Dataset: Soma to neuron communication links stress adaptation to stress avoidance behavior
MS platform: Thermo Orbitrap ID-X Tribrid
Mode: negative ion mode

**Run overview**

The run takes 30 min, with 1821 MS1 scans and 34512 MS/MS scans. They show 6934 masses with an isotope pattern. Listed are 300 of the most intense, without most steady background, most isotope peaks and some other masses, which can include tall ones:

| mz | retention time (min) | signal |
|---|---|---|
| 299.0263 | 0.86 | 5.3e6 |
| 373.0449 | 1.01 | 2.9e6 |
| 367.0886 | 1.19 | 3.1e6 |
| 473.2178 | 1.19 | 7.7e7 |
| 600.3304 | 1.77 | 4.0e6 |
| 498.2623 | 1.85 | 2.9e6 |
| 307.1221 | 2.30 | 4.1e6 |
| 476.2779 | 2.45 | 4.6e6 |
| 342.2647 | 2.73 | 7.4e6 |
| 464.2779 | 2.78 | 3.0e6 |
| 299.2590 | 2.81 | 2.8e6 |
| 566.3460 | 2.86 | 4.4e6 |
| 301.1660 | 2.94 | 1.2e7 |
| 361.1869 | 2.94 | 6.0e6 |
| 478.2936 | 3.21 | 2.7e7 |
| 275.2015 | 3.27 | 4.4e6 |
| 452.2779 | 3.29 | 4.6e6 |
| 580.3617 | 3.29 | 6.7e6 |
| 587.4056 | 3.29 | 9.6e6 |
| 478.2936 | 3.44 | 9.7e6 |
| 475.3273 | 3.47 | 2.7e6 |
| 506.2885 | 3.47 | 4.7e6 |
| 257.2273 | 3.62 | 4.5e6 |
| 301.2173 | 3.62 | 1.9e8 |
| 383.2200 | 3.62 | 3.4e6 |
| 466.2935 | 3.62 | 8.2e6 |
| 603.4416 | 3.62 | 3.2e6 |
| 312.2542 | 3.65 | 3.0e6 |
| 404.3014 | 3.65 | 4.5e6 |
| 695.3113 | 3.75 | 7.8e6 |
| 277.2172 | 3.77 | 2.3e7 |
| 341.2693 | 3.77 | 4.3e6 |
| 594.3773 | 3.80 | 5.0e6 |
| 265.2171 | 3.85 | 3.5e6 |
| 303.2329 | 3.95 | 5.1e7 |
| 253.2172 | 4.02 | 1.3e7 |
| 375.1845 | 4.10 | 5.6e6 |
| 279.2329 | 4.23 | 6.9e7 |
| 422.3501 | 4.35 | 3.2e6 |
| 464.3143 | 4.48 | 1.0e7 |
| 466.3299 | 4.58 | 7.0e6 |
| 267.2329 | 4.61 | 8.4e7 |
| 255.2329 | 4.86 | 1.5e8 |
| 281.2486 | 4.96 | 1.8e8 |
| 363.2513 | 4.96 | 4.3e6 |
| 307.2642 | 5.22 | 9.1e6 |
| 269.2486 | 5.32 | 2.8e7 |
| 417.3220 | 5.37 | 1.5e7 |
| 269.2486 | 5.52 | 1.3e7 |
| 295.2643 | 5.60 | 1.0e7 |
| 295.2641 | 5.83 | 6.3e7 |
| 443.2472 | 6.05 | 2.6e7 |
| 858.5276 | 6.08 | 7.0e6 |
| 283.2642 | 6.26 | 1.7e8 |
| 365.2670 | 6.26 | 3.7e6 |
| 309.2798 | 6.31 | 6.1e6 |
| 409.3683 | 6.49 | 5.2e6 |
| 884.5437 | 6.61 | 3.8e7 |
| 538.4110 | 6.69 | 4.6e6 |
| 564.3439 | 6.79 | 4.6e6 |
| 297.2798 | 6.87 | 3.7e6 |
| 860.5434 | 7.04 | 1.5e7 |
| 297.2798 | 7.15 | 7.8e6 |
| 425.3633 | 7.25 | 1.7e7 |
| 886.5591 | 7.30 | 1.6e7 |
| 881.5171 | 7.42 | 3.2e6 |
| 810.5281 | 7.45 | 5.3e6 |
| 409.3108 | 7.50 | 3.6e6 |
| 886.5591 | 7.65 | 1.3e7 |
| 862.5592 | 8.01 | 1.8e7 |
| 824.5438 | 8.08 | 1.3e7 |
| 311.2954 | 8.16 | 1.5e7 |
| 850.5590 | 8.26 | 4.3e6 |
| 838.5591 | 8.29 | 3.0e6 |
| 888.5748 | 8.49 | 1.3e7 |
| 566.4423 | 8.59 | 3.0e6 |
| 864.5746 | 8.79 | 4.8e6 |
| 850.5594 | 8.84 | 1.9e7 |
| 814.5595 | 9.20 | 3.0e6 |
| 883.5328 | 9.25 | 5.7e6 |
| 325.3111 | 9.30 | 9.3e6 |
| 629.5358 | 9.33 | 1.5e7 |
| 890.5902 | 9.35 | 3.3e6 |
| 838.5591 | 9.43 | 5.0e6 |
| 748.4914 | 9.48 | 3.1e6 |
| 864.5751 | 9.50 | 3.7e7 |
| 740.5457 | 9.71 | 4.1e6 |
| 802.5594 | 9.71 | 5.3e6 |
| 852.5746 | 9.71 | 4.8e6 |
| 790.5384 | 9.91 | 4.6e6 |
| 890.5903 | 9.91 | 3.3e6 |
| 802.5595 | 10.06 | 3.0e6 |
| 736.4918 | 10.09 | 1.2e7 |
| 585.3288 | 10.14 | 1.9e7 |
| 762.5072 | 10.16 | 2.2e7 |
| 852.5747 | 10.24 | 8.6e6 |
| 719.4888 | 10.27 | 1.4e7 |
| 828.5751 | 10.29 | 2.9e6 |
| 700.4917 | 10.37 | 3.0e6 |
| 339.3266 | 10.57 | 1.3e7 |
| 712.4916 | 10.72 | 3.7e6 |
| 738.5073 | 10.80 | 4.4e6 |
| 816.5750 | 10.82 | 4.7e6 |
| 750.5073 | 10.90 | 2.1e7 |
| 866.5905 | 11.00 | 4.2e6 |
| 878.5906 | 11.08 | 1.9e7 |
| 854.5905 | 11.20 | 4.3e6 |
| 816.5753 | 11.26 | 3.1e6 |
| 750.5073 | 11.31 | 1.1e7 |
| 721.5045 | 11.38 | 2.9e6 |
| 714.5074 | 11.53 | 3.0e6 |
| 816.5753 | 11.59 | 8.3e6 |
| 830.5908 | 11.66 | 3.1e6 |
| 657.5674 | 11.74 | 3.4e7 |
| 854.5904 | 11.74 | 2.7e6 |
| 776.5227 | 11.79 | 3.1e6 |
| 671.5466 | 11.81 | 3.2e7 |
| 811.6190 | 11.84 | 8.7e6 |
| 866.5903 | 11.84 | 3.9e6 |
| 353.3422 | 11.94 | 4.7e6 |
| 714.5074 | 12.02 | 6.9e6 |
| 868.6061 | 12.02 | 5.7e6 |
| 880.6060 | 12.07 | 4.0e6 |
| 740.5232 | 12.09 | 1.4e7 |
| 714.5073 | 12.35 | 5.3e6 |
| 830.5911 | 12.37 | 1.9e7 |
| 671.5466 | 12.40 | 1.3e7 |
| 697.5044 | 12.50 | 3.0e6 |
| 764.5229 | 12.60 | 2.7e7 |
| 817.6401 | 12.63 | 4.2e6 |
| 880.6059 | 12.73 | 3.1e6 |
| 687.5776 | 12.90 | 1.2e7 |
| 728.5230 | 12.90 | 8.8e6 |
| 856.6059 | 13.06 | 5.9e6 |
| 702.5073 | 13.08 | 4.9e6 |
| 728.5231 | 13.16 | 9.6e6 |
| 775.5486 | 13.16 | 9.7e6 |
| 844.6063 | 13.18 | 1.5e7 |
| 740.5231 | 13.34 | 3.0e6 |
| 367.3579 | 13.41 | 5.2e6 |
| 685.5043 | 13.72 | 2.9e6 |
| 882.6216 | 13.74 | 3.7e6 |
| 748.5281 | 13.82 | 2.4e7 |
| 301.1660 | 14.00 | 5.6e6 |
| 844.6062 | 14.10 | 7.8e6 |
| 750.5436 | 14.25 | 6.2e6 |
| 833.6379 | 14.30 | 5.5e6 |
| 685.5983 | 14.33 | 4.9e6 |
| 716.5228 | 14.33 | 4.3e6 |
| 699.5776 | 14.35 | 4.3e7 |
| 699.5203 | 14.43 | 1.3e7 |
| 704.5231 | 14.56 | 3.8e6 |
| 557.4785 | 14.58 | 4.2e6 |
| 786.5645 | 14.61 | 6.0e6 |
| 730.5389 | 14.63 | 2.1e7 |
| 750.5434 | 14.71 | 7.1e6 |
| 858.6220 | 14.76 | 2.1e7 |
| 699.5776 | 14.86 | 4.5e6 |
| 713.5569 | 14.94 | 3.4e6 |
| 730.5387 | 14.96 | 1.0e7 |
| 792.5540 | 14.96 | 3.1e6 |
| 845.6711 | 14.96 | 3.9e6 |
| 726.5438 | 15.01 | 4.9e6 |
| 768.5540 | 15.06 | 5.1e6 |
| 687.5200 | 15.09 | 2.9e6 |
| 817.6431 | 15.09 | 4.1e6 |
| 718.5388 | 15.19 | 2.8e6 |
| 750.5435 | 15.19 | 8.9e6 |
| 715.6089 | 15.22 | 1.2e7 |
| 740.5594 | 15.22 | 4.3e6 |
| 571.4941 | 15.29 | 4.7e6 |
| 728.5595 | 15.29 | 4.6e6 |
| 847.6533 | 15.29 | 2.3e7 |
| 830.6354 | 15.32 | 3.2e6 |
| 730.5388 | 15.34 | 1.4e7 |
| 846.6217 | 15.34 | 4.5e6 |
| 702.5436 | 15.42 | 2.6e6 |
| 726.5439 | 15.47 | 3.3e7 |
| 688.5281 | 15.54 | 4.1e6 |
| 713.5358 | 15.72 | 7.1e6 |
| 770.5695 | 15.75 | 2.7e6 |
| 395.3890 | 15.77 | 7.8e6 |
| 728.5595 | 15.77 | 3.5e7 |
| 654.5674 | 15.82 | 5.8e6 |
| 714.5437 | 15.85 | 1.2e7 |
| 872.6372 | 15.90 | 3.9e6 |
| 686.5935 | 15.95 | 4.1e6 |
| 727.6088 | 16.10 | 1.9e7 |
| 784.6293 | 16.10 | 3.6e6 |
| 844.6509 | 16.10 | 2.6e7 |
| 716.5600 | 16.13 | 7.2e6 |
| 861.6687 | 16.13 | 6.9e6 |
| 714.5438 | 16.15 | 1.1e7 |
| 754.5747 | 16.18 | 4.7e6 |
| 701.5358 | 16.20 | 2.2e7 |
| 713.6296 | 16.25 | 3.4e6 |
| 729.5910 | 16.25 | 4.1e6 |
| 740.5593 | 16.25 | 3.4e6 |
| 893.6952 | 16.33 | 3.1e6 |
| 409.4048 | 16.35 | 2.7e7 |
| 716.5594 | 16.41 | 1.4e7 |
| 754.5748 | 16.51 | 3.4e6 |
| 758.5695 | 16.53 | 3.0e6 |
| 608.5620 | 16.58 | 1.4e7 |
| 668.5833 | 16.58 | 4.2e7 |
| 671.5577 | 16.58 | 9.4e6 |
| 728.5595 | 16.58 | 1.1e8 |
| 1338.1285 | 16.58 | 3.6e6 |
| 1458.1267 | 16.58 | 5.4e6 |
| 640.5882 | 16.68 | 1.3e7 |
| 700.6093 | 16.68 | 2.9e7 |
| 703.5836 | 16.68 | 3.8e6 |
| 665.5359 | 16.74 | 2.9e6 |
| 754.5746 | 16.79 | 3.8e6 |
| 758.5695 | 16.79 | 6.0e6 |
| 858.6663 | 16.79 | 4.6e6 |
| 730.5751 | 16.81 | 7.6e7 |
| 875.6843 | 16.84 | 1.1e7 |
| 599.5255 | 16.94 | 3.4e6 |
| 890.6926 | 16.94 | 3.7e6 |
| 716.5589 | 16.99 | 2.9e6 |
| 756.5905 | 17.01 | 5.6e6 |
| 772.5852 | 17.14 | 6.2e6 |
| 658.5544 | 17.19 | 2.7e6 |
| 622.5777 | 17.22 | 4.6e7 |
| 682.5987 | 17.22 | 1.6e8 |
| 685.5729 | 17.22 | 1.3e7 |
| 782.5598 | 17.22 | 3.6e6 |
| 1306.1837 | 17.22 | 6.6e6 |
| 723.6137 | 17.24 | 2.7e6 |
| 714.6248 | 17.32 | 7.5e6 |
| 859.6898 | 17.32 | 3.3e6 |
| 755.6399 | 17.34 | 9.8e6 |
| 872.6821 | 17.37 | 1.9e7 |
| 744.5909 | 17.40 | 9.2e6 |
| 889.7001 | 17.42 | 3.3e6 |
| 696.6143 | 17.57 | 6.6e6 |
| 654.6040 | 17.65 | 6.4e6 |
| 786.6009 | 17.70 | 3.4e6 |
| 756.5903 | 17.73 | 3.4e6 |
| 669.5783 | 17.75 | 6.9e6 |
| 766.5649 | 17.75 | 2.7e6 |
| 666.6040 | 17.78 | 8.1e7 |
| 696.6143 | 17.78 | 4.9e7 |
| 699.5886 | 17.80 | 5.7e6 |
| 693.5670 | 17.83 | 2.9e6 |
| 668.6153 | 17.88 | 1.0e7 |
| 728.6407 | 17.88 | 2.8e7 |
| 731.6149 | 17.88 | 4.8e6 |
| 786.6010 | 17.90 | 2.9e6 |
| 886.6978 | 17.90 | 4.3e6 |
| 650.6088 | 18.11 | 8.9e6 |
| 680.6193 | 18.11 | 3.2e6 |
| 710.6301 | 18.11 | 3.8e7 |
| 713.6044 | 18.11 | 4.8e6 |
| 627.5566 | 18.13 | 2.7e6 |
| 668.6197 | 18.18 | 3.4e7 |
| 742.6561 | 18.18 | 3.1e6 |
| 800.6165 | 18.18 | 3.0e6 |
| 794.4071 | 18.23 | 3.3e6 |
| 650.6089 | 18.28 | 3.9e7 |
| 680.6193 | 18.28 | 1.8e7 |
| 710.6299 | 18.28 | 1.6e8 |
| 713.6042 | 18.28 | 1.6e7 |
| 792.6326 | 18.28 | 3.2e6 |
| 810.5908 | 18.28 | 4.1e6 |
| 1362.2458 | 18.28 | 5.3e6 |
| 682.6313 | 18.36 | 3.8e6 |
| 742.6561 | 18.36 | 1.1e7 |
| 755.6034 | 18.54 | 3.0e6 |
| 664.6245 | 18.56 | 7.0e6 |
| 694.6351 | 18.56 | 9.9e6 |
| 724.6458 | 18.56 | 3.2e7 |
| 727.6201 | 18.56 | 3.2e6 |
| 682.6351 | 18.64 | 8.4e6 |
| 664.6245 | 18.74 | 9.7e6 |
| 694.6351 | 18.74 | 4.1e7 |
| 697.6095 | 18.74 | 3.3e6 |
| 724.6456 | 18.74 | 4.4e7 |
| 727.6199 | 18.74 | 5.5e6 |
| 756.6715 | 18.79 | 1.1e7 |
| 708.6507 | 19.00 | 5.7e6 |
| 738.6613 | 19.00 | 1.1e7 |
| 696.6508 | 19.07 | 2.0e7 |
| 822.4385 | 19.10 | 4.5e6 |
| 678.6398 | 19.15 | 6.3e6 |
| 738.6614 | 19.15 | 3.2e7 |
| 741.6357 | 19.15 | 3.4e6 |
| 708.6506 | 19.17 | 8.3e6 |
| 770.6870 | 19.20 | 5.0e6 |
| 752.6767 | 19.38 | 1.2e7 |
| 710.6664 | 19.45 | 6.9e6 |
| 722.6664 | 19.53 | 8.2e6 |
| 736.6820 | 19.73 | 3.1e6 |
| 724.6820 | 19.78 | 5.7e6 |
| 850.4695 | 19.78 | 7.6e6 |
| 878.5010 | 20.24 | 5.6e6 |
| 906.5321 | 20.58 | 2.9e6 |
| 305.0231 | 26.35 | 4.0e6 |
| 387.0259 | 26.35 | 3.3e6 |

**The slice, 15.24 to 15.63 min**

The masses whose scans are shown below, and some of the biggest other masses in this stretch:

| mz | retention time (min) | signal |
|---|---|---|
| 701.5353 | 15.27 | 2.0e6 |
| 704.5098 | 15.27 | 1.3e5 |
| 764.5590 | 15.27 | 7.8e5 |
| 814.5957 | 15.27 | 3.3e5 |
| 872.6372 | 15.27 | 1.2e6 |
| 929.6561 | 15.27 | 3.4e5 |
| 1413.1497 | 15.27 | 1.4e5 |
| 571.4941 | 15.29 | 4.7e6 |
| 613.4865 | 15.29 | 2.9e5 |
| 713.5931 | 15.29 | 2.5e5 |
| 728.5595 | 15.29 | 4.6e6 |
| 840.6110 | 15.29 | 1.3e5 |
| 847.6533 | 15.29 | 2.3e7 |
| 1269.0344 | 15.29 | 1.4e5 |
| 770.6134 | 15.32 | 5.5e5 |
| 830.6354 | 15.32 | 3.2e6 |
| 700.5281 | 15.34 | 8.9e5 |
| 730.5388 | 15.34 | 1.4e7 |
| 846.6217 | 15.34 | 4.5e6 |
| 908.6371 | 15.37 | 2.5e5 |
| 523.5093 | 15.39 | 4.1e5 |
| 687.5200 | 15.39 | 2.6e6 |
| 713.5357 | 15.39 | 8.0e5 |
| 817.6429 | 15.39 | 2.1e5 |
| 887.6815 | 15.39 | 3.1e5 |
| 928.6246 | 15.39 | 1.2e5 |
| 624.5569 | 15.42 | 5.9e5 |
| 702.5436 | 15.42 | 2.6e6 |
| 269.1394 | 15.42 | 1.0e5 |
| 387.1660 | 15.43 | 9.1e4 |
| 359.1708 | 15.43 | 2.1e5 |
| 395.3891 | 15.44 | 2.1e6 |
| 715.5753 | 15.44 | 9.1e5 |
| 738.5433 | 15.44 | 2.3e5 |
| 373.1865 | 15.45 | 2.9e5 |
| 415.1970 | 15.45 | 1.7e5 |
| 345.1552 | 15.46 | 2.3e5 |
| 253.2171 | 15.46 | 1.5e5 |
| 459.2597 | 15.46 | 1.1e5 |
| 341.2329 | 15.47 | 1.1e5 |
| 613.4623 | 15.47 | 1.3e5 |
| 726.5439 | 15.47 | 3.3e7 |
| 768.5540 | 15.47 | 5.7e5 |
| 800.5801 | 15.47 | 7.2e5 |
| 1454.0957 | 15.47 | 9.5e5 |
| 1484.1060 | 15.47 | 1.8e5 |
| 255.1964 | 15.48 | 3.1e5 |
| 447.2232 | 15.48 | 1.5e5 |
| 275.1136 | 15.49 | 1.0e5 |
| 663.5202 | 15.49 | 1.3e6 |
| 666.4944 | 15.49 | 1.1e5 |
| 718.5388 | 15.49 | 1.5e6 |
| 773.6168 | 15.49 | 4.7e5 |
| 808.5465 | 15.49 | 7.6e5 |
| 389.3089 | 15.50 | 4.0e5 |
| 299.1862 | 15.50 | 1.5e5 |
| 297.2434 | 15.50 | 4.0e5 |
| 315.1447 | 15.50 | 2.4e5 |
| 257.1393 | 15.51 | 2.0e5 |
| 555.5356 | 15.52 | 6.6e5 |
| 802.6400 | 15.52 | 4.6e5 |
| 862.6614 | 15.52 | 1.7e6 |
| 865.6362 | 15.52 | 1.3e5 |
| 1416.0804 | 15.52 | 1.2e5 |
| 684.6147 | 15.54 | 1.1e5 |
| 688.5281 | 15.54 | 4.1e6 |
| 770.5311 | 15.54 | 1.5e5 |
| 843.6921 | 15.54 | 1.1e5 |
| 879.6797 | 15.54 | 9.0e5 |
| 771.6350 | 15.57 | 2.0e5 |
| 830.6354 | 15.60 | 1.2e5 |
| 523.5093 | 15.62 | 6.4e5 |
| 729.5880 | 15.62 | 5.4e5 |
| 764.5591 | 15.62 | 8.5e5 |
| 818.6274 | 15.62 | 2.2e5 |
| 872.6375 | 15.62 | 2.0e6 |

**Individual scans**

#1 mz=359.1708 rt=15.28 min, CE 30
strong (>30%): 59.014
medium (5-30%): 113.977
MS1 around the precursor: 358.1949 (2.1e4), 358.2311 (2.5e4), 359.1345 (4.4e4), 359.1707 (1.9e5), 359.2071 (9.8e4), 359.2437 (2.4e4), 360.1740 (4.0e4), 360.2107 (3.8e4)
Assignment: Composition C17H27O8-; not identified further. A better scan would help confirm this. Confidence 0.97.

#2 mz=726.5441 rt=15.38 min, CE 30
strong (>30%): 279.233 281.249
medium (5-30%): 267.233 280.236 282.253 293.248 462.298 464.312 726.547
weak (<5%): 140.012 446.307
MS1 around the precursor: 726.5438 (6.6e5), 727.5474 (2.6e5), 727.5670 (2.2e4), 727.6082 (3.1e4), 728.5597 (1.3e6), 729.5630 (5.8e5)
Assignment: Assigned product ions: 281.249 C18H33O2-, 279.233 C18H31O2-. C41H77NO7P-; most likely C41H78NO7P as [M-H]-. No structure assigned. Confidence 0.94.

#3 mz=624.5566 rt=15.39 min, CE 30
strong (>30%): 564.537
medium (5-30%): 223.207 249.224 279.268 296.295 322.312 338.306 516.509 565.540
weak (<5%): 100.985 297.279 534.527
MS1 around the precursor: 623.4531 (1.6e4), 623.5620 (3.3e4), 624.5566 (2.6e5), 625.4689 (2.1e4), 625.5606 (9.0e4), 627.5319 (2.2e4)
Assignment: C38H74NO5-; most likely C36H71NO3 as [M+CH3COO]-. No structure assigned. Confidence 0.98. Class: Sphingolipids.

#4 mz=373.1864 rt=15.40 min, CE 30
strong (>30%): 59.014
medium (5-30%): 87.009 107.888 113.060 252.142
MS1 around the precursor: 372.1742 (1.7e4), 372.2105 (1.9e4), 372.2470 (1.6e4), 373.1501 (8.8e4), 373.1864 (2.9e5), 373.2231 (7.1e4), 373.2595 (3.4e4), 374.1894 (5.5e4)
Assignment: Assigned ions: 87.009 C3H3O3-, 59.014 C2H3O2-. Composition C18H29O8-; not identified further. Confidence 0.92.

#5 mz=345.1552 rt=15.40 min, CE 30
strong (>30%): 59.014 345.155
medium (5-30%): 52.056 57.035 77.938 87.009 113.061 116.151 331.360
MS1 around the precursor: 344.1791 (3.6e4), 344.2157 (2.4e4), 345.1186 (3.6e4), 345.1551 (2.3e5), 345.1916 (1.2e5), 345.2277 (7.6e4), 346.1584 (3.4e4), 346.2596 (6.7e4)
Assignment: Assigned ions: 113.061 C6H9O2-, 87.009 C3H3O3-, 59.014 C2H3O2-, 57.035 C3H5O-. Composition C16H25O8-; not identified further. Confidence 0.97.

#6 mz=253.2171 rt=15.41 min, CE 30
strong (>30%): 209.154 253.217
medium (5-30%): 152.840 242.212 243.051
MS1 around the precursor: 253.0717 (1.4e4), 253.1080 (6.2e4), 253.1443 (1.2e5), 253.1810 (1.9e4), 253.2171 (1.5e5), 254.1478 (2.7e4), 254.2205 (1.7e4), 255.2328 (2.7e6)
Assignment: Composition C16H29O2-; not identified further. Possibly formed in the source. Confidence 1.00.

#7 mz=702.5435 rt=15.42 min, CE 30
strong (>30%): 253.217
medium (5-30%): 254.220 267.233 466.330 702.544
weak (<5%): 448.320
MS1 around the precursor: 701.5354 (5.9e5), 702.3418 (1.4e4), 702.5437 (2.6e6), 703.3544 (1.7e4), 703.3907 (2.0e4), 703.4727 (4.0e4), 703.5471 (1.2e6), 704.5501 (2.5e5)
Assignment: Assigned ions: 466.330 C23H49NO6P-, 448.320 C23H47NO5P-, 267.233 C17H31O2-, 253.217 C16H29O2-. Composition C39H77NO7P-; not identified further. Confidence 1.00.

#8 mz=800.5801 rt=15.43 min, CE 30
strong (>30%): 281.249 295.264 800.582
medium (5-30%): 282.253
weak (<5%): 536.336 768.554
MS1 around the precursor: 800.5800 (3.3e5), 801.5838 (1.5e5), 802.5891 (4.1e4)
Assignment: Fragments: 768.554 C43H79NO8P-, 295.264 C19H35O2-, 281.249 C18H33O2-. C44H83NO9P-; most likely C44H84NO9P as [M-H]-. No structure assigned. Confidence 0.93.

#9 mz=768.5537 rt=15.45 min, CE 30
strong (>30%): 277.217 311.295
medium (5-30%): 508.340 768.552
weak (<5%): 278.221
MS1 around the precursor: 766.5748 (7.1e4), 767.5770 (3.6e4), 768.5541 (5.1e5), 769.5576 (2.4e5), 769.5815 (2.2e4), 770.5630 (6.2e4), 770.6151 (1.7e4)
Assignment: [M-H]- of PE 18:3_20:0, C43H80NO8P (rule-based lipid annotation).

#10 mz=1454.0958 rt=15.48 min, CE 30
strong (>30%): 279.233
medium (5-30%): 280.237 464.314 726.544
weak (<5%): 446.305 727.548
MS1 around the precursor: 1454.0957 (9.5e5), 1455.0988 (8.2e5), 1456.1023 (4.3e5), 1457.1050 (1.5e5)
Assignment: Comes out with scan 2, and the two masses fit one molecule, C41H78NO7P, as [M-H]- there and [2M-H]- here. That would make the ion C82H155N2O14P2-.

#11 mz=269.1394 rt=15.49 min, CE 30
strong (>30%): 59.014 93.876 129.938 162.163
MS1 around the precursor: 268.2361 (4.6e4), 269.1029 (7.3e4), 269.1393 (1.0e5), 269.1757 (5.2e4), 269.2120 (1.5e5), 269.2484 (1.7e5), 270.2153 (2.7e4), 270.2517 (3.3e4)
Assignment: Ion formula probably C14H21O5-. A better scan would help confirm this. The spectrum may be mixed.

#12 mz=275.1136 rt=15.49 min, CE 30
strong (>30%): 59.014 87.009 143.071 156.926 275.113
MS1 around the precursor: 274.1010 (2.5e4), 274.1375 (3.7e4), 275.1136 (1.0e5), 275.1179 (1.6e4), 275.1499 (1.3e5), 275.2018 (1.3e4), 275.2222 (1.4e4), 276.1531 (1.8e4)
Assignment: Mass differences fit C5H8O4 to 143.071. Fragments: 143.071 C7H11O3-, 59.014 C2H3O2-. Ion formula probably C12H19O7-. Confidence 0.57. The spectrum may be mixed.

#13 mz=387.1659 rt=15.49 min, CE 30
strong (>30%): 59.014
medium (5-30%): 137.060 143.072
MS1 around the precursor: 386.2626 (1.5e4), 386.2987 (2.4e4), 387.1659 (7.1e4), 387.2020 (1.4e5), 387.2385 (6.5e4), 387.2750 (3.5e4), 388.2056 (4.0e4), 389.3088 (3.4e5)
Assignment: Fragment formulas: 143.072 C7H11O3-, 137.060 C8H9O2-, 59.014 C2H3O2-. Ion formula probably C18H27O9-. Confidence 0.87. The spectrum may be mixed.

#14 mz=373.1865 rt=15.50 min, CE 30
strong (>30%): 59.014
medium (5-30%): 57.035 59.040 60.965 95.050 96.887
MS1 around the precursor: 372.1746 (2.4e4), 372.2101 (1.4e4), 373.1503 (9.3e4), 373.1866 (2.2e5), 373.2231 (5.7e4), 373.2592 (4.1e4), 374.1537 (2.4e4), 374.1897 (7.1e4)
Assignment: Fragment formulas: 59.014 C2H3O2-, 57.035 C3H5O-. Ion formula probably C18H29O8-. Confidence 0.73.

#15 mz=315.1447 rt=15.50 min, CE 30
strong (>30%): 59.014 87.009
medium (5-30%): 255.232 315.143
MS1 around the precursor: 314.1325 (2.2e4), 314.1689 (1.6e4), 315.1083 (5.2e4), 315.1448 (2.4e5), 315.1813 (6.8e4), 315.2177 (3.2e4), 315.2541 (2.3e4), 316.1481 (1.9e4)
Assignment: Composition C15H23O7-; not identified further. A better scan would help confirm this. Confidence 0.96.

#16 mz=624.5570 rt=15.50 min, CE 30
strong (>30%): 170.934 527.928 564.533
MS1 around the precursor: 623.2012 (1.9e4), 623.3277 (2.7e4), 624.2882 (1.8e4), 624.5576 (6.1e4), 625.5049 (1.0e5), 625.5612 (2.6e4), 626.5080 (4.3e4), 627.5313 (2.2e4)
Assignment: Composition C38H74NO5-; not identified further.

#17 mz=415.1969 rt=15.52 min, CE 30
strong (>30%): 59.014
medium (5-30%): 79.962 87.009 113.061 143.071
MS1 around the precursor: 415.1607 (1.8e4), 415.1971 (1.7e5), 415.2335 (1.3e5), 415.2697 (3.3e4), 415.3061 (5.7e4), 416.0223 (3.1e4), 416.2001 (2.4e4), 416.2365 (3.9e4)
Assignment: Assigned ions: 143.071 C7H11O3-, 113.061 C6H9O2-, 87.009 C3H3O3-, 59.014 C2H3O2-. Ion formula probably C20H31O9-. Confidence 0.71. The spectrum may be mixed.

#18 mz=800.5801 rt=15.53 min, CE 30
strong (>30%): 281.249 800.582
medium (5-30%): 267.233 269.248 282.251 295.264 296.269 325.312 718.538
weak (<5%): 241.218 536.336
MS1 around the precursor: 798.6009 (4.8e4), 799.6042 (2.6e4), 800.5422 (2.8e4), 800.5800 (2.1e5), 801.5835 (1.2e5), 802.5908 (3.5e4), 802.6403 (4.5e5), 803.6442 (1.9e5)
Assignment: Composition C44H83NO9P-; not identified further. A better scan would help confirm this. Confidence 0.95.

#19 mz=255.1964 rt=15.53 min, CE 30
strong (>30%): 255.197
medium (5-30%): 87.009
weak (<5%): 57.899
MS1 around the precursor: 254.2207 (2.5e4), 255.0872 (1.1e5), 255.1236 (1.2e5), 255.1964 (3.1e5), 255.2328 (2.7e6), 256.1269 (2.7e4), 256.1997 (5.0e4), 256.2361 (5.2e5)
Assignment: Composition C15H27O3-; not identified further. A better scan would help confirm this. Confidence 0.93. The spectrum may be mixed.

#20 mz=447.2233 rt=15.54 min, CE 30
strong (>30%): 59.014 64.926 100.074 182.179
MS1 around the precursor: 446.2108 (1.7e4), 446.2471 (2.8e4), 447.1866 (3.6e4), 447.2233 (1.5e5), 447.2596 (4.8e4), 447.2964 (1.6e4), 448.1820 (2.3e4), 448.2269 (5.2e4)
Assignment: Composition C21H35O10-; not identified further. A better scan would help confirm this.

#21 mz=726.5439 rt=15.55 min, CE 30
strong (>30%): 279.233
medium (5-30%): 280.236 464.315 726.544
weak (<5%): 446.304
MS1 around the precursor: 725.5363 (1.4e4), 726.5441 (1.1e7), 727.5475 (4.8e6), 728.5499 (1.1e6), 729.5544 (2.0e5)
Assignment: Fragments: 464.315 C23H47NO6P-, 446.304 C23H45NO5P-, 279.233 C18H31O2-. C41H77NO7P-; most likely C41H78NO7P as [M-H]-. No structure assigned. Confidence 1.00.

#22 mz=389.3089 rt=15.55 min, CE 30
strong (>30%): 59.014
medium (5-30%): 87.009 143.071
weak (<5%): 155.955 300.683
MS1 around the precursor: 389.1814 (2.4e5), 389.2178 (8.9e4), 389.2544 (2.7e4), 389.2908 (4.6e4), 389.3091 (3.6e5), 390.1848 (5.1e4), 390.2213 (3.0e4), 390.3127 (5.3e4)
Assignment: Ranked ion formulas (unconfirmed): C22H45O3S- 0.53. Top candidate: [M-H]- of C22H46O3S. Assuming C22H45O3S-: peaks explained: 87.009 C3H3O3-, 59.014 C2H3O2-. The spectrum may be mixed.

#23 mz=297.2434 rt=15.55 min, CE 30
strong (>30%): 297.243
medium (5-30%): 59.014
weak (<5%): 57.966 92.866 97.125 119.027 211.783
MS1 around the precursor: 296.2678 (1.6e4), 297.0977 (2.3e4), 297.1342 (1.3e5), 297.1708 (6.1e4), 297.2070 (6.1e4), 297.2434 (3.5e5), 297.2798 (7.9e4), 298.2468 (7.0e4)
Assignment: Ion formula probably C18H33O3-. The spectrum may be mixed.

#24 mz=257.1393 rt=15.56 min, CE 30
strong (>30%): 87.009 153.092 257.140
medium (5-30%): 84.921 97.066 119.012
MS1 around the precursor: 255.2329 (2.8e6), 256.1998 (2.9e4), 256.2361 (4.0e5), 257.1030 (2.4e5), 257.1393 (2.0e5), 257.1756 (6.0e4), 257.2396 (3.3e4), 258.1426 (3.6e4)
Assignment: Ion formula probably C13H21O5-. Confidence 0.72. The spectrum may be mixed.

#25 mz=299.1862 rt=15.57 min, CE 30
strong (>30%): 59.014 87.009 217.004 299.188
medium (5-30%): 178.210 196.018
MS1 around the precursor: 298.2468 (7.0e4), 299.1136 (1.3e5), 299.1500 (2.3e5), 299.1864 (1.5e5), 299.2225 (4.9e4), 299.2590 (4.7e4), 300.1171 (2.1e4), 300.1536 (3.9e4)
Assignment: Fragments: 87.009 C3H3O3-, 59.014 C2H3O2-. Ion formula probably C16H27O5-. The spectrum may be mixed.

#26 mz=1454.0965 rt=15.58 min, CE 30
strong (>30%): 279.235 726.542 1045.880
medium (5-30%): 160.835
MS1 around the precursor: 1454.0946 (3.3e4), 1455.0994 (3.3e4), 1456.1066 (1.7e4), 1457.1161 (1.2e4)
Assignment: This mass peaks at the same time as that of scan 2, and the two masses fit one molecule, C41H78NO7P, as [M-H]- there and [2M-H]- here. The ion is then C82H155N2O14P2-.

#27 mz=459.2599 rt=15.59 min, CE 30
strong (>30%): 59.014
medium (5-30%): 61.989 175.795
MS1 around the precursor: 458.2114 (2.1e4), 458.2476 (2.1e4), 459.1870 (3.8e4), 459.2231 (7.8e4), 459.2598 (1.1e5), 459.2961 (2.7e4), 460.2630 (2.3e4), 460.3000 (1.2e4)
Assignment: Ion formula probably C23H39O9-. A better scan would help confirm this. Confidence 0.71. The spectrum may be mixed.

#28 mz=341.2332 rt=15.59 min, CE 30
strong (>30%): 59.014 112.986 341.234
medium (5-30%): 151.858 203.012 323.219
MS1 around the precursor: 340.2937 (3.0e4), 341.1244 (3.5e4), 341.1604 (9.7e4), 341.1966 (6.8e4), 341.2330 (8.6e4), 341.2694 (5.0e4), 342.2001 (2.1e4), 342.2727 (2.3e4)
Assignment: Ion formula probably C19H33O5-. The spectrum may be mixed.

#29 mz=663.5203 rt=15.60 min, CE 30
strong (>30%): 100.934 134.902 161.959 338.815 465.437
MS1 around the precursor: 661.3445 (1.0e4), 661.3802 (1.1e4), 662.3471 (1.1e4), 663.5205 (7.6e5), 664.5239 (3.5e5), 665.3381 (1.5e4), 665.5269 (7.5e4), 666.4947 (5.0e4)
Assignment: Likely inorganic or metal-containing ion. Confidence 0.65.

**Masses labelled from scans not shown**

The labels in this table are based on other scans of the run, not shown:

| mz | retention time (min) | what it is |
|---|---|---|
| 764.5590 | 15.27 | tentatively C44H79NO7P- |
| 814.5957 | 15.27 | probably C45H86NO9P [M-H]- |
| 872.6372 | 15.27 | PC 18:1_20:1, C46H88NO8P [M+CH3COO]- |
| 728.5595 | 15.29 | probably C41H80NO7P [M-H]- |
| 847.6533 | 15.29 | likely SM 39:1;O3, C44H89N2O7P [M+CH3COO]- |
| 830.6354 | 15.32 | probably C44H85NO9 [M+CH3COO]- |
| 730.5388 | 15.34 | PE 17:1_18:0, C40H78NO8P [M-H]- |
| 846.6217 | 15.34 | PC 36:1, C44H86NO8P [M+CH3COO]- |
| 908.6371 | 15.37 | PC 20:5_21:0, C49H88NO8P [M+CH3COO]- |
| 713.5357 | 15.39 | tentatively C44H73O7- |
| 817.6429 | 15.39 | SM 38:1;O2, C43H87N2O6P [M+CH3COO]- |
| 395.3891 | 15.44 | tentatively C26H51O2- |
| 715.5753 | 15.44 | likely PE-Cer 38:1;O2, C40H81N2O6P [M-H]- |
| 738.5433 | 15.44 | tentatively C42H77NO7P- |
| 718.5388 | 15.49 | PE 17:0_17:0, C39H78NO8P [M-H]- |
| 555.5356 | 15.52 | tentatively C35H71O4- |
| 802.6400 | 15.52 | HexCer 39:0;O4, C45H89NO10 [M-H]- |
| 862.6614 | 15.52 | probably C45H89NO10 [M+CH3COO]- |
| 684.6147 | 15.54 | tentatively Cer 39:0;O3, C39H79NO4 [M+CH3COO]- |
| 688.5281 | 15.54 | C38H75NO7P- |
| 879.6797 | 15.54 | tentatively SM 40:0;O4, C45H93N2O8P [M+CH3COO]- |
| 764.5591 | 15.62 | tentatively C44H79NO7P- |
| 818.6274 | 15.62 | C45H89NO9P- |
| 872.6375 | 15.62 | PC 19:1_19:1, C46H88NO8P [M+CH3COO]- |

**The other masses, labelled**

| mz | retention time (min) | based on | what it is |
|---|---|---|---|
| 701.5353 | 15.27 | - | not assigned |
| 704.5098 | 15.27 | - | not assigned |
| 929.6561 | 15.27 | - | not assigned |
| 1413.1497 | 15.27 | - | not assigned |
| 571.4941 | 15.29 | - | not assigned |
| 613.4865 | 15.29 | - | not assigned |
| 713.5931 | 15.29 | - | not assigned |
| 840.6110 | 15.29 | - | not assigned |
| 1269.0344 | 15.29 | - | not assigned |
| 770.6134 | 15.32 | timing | probably [M-H]- of the molecule that gives 830.6354 (C44H85NO9) |
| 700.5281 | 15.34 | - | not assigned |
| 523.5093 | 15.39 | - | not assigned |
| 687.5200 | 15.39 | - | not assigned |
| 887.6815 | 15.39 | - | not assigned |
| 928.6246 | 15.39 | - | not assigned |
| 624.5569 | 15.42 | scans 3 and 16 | probably C36H71NO3 [M+CH3COO]- |
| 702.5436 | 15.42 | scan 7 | C39H77NO7P- |
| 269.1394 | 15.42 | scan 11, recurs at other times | tentatively C14H21O5- (the spectrum may be mixed) (perhaps background, or a peak's tail) |
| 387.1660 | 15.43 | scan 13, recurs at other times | tentatively C18H27O9- (the spectrum may be mixed) (perhaps background, or a peak's tail) |
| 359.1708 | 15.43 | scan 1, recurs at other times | probably C17H27O8- (perhaps background, or a peak's tail) |
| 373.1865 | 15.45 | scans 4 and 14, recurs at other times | C18H29O8- (perhaps background, or a peak's tail) |
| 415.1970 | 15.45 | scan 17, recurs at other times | tentatively C20H31O9- (the spectrum may be mixed) (perhaps background, or a peak's tail) |
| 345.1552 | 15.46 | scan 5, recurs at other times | C16H25O8- (perhaps background, or a peak's tail) |
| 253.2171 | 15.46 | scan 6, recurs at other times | C16H29O2- (perhaps background, or a peak's tail) |
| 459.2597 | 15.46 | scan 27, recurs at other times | tentatively C23H39O9- (the spectrum may be mixed) (perhaps background, or a peak's tail) |
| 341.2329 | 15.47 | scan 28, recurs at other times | tentatively C19H33O5- (the spectrum may be mixed) (perhaps background, or a peak's tail) |
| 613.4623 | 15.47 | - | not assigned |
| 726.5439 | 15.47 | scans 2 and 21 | probably C41H78NO7P [M-H]- |
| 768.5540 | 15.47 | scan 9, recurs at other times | PE 18:3_20:0, C43H80NO8P [M-H]- (perhaps background, or a peak's tail) |
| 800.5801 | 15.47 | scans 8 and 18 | probably C44H84NO9P [M-H]- |
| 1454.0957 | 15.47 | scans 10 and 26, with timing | probably [2M-H]- of the molecule that gives 726.5439 (C41H78NO7P) |
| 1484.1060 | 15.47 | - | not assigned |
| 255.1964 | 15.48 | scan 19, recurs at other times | probably C15H27O3- (the spectrum may be mixed) (perhaps background, or a peak's tail) |
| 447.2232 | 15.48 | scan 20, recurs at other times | probably C21H35O10- (perhaps background, or a peak's tail) |
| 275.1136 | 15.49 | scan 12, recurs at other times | tentatively C12H19O7- (the spectrum may be mixed) (perhaps background, or a peak's tail) |
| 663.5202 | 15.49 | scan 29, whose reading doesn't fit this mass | not assigned |
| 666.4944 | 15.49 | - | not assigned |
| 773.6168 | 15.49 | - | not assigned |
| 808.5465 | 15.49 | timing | probably [M-H+CH3COONa]- of the molecule that gives 726.5439 (C41H78NO7P) |
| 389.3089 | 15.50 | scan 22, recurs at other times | not assigned (perhaps background, or a peak's tail) |
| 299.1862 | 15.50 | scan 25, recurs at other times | tentatively C16H27O5- (the spectrum may be mixed) (perhaps background, or a peak's tail) |
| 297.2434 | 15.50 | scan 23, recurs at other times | tentatively C18H33O3- (the spectrum may be mixed) (perhaps background, or a peak's tail) |
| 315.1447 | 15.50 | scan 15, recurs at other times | probably C15H23O7- (perhaps background, or a peak's tail) |
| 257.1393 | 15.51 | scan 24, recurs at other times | tentatively C13H21O5- (the spectrum may be mixed) (perhaps background, or a peak's tail) |
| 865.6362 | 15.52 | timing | probably [M+NO3]- of the molecule that gives 802.6400 (HexCer 39:0;O4) |
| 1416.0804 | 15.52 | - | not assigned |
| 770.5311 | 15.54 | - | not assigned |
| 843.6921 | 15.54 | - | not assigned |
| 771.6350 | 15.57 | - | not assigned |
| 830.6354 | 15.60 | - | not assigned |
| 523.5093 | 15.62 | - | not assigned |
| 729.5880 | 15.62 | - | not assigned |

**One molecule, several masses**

- At 15.32 min, 2 masses probably come from one molecule, C44H85NO9: 830.6354 [M+CH3COO]- and 770.6134 [M-H]-.
- At 15.47 min, 3 masses probably come from one molecule, C41H78NO7P: 726.5439 [M-H]-, 808.5465 [M-H+CH3COONa]- and 1454.0957 [2M-H]-.
- At 15.52 min, 2 masses probably come from one molecule, HexCer 39:0;O4 (C45H89NO10): 802.6400 [M-H]- and 865.6362 [M+NO3]-.